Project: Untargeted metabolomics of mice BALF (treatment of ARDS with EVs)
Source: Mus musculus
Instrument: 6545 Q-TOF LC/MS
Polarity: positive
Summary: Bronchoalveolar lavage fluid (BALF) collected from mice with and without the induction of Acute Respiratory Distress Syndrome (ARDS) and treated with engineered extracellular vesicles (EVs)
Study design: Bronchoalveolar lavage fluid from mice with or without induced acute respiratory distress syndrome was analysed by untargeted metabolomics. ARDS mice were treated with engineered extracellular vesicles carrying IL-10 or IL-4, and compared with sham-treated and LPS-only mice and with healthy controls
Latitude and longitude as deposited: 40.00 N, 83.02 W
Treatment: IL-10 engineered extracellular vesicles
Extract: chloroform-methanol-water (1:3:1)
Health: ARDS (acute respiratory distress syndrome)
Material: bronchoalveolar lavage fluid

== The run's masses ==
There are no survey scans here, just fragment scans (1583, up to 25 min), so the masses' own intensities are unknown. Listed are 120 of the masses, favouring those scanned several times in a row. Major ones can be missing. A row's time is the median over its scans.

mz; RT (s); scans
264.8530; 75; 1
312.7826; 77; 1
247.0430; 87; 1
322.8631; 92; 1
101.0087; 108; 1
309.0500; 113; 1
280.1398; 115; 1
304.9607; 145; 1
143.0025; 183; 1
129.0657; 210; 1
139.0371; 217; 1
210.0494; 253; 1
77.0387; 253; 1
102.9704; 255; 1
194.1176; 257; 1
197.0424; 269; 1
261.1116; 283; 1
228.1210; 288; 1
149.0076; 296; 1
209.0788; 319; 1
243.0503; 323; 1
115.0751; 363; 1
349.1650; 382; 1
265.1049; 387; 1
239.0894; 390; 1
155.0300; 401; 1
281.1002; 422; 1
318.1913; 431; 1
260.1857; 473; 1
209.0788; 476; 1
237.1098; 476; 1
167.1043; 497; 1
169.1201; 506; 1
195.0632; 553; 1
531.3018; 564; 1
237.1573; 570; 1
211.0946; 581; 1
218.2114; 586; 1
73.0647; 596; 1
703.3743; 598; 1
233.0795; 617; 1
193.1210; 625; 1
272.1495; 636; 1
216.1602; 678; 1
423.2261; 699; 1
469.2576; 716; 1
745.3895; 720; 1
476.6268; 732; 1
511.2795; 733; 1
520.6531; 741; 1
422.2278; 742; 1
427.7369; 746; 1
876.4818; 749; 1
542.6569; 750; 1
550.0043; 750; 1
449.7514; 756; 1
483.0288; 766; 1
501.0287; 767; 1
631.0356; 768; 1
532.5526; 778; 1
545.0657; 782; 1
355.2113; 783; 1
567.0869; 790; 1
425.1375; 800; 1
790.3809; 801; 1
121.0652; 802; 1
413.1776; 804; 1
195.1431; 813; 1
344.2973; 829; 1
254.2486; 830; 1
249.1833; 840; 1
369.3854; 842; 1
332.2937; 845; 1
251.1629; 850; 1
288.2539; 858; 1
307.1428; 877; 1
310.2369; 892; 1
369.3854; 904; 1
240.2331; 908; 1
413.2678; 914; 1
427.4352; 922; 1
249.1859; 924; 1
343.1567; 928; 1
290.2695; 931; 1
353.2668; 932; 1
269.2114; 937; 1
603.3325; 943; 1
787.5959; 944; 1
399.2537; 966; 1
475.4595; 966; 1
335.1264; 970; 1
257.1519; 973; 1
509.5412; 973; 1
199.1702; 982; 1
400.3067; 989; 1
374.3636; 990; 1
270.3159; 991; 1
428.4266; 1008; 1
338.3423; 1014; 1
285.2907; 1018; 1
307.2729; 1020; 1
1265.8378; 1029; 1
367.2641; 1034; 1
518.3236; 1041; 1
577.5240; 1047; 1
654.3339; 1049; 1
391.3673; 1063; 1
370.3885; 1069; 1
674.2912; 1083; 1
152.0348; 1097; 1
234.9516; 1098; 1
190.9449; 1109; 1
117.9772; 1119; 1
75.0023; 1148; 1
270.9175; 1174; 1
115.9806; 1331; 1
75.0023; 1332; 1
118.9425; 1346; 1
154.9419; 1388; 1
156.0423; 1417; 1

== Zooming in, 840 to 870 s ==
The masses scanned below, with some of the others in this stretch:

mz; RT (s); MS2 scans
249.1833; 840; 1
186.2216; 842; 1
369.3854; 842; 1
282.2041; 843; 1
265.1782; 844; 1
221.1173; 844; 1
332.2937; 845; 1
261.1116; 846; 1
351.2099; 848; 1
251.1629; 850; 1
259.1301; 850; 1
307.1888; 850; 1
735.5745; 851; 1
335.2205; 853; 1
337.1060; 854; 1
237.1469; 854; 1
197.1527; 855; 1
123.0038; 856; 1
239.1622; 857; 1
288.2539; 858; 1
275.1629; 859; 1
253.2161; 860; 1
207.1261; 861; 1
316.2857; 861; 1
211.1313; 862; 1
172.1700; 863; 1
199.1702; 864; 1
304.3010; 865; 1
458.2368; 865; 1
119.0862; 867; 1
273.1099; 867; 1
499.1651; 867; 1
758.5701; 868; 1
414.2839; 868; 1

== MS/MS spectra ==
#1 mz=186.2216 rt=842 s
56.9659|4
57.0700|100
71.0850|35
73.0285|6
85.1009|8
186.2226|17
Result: Composition C12H28N+; not identified further. Confidence 1.00. Likely class: Organonitrogen compounds.
Peaks:
57.0700 C4H9+ (loss of C8H19N)
71.0850 C5H11+ (loss of C7H17N)
85.1009 C6H13+ (loss of C6H15N)
186.2226 C12H28N+ precursor

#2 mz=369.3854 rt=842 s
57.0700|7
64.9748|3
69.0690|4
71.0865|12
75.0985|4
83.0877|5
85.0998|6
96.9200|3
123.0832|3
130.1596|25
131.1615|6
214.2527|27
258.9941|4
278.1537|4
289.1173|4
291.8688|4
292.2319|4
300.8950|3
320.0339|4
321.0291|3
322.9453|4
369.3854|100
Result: Tentative composition C23H49N2O+. Confidence 0.82.
Peaks:
57.0700 C4H9+
69.0690 C5H9+
71.0865 C5H11+
130.1596 C8H20N+
214.2527 C14H32N+ (loss of C9H17NO)
369.3854 C23H49N2O+ precursor

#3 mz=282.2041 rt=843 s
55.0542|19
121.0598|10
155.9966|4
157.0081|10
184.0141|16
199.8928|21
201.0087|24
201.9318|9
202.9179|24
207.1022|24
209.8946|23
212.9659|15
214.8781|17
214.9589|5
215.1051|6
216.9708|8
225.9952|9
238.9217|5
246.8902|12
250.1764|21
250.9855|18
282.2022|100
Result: Losses from the precursor: CH4O to 250.1764. No formula scored well. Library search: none.

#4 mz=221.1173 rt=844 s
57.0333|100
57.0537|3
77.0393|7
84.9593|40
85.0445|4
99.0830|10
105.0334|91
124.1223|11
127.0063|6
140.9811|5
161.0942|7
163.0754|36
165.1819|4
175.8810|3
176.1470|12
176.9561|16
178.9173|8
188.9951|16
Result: Tentative composition C13H17O3+. This scan alone may not settle the call. Confidence 0.71.
Peaks:
57.0333 C3H5O+ (loss of C10H12O2)
77.0393 C6H5+ (loss of C7H12O3)
105.0334 C7H5O+ (loss of C6H12O2)
163.0754 C10H11O2+ (loss of C3H6O)

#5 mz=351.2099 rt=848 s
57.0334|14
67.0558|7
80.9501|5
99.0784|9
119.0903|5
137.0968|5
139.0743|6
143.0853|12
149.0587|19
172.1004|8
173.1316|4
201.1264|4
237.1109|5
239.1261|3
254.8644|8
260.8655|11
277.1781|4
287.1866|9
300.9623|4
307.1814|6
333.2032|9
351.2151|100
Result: Formula candidates: C22H27N2O2+ 0.32. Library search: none.

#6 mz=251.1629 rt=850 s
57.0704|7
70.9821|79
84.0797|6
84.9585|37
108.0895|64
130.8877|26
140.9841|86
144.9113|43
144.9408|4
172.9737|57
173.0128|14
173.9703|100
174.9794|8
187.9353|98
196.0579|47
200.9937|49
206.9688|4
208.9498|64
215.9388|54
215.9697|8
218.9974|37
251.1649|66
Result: No formula scored well. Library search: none.

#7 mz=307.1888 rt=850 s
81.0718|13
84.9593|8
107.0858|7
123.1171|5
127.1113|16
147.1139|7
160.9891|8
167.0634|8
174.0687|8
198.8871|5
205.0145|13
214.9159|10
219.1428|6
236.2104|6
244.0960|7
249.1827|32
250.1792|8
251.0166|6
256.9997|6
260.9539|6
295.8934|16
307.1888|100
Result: Tentative composition C16H28NaO4+.

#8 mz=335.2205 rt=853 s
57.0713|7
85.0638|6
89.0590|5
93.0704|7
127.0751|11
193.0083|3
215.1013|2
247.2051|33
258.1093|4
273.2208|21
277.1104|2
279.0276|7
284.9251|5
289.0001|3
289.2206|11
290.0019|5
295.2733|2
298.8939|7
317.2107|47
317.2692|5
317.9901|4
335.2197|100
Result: Tentative composition C20H31O4+. This scan alone may not settle the call. Confidence 0.59.
Peaks:
85.0638 C5H9O+
93.0704 C7H9+
127.0751 C7H11O2+
247.2051 C17H27O+ (loss of C3H4O3)
273.2208 C19H29O+ (loss of CH2O3)
317.2107 C20H29O3+ (loss of H2O)
335.2197 C20H31O4+ precursor

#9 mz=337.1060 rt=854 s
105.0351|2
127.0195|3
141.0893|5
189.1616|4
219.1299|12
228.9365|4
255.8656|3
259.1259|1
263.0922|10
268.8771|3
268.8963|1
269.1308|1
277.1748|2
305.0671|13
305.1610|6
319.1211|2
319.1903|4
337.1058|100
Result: Tentative composition C18H18NaO5+. Another ion of the same compound would help confirm this.

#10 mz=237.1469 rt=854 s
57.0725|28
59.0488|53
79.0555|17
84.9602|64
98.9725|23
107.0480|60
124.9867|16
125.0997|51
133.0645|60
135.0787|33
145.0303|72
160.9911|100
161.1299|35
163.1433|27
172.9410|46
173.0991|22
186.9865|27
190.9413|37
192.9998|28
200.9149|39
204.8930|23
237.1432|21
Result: No formula scored well. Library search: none.

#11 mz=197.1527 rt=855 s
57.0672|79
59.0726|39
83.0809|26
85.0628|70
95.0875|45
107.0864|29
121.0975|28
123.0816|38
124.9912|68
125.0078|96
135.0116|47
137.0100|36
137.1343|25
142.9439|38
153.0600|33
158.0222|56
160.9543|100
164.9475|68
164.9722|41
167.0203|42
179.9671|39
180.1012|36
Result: No formula scored well. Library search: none.

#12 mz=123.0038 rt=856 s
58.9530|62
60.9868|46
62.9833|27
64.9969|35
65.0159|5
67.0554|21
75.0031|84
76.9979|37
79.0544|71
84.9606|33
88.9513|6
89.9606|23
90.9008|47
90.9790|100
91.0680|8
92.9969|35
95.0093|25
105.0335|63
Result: Likely inorganic or metal-containing ion. This scan alone may not settle the call. Confidence 0.71.

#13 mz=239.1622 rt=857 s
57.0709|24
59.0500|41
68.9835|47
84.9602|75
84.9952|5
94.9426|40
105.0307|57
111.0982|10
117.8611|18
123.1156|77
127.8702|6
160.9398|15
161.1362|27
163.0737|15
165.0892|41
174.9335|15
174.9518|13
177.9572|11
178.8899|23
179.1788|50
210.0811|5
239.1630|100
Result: No formula scored well. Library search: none.

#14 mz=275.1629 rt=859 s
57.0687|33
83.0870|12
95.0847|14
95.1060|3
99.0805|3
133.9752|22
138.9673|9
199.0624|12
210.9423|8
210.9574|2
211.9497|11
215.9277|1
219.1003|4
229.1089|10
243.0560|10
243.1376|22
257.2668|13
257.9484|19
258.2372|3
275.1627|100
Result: Tentative composition C15H24NaO3+. Another ion of the same compound would help confirm this.

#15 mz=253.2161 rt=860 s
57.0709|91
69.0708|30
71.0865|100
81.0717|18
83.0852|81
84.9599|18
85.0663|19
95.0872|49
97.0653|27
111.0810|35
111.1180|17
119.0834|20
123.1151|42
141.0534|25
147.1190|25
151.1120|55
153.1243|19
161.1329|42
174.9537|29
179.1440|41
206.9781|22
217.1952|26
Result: Tentative composition C16H29O2+. Confidence 0.83.
Peaks:
57.0709 C4H9+ (loss of C12H20O2)
69.0708 C5H9+ (loss of C11H20O2)
71.0865 C5H11+ (loss of C11H18O2)
83.0852 C6H11+ (loss of C10H18O2)
97.0653 C6H9O+ (loss of C10H20O)
111.0810 C7H11O+ (loss of C9H18O)
111.1180 C8H15+ (loss of C8H14O2)
151.1120 C10H15O+ (loss of C6H14O)
179.1440 C12H19O+ (loss of C4H10O)
217.1952 C16H25+ (loss of 2 H2O)

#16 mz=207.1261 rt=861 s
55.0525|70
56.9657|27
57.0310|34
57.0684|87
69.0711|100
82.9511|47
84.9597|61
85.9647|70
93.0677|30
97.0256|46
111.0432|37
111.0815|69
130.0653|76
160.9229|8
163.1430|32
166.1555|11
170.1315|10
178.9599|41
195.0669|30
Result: No formula scored well. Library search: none.

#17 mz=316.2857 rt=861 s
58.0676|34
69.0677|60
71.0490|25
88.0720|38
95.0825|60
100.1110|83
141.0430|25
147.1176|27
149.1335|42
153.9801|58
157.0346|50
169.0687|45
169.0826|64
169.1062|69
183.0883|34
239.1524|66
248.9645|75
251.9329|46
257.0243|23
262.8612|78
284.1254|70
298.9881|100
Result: Tentative composition C18H38NO3+. Much of the strong signal is not assigned to this ion.

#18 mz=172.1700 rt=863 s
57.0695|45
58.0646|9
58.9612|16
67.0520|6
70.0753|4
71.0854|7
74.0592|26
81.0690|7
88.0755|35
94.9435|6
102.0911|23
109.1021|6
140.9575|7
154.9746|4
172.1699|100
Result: [M+H]+ of C10H21NO; best candidate, uncertain: Decanamide, CCCCCCCCCC(N)=O. Confidence 0.68. Likely class: Fatty Acyls.
Possible structures for C10H21NO [M+H]+ (probability):
Decanamide, CCCCCCCCCC(N)=O, p=0.68
not listed, p=0.32
Peaks:
57.0695 C4H9+ (loss of C6H13NO)
58.0646 C3H8N+ (loss of C7H14O)
71.0854 C5H11+ (loss of C5H11NO)
74.0592 C3H8NO+ (loss of C7H14)
81.0690 C6H9+
88.0755 C4H10NO+ (loss of C6H12)
102.0911 C5H12NO+ (loss of C5H10)
109.1021 C8H13+
172.1699 C10H22NO+ precursor

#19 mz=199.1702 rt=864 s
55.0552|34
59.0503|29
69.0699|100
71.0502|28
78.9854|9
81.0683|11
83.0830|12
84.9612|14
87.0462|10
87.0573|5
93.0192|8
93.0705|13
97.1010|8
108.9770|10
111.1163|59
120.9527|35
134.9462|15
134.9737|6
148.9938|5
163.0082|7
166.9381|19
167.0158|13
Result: C12H23O2+; most likely C12H22O2 as [M+H]+. No structure assigned. Confidence 0.90.
Peaks:
55.0552 C4H7+ (loss of C8H16O2)
59.0503 C3H7O+ (loss of C9H16O)
69.0699 C5H9+ (loss of C7H14O2)
71.0502 C4H7O+ (loss of C8H16O)
93.0705 C7H9+
97.1010 C7H13+ (loss of C5H10O2)
111.1163 C8H15+ (loss of C4H8O2)

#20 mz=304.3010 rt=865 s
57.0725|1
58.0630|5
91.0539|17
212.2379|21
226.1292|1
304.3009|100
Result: [M]+ of C21H38N: Benzododecinium, CCCCCCCCCCCC[N+](C)(C)Cc1ccccc1, or an isomer much like it. Confidence 0.96. Likely class: Benzene and substituted derivatives.
Peaks:
91.0539 C7H7+
212.2379 C14H30N+ (loss of C7H8)
304.3009 C21H38N+ precursor

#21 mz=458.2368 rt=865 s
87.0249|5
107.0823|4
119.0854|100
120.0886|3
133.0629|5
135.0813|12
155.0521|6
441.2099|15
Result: Losses from the precursor: NH3 to 441.2099. No formula scored well. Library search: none.

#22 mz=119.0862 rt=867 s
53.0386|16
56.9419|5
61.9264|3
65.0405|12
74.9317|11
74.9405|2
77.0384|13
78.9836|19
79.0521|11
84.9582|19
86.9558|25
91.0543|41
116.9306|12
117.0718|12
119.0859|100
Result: Composition C9H11+; not identified further.

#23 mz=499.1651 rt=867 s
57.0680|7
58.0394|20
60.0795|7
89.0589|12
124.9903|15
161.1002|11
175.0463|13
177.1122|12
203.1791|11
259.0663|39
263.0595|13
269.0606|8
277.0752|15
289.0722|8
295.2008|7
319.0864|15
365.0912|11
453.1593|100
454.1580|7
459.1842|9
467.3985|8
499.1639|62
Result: Losses from the precursor: CH2O2 to 453.1593. No formula scored well. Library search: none.

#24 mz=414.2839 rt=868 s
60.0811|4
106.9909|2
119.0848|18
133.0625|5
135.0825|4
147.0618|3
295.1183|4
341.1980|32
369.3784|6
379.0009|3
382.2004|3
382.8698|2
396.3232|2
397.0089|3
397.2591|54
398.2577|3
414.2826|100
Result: Formula candidates: C22H40NO6+ 0.37. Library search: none.

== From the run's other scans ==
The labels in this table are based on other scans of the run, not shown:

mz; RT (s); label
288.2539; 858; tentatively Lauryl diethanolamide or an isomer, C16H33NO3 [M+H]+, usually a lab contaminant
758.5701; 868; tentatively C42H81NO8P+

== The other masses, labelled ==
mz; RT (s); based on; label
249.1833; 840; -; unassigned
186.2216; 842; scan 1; C12H28N+
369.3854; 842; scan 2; tentatively C23H49N2O+
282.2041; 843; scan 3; unassigned
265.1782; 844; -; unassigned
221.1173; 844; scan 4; tentatively C13H17O3+
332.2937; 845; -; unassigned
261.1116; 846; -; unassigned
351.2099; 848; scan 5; unassigned
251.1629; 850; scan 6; unassigned
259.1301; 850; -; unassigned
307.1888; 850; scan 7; tentatively C16H28NaO4+
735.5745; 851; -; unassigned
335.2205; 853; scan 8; tentatively C20H31O4+
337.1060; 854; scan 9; tentatively C18H18NaO5+
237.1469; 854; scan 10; unassigned
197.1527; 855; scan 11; unassigned
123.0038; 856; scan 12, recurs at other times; probably an inorganic or metal-containing ion (perhaps background, or a peak's tail)
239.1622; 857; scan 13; unassigned
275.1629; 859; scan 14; tentatively C15H24NaO3+
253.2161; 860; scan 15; tentatively C16H29O2+
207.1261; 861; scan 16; unassigned
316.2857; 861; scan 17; tentatively C18H38NO3+ (the spectrum may be mixed)
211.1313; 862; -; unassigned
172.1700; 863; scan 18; tentatively Decanamide, C10H21NO [M+H]+
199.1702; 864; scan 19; probably C12H22O2 [M+H]+
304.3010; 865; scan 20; Benzododecinium or an isomer, C21H38N [M]+, usually a lab contaminant
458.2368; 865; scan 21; unassigned
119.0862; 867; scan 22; probably C9H11+
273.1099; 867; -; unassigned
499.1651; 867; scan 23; unassigned
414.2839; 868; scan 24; unassigned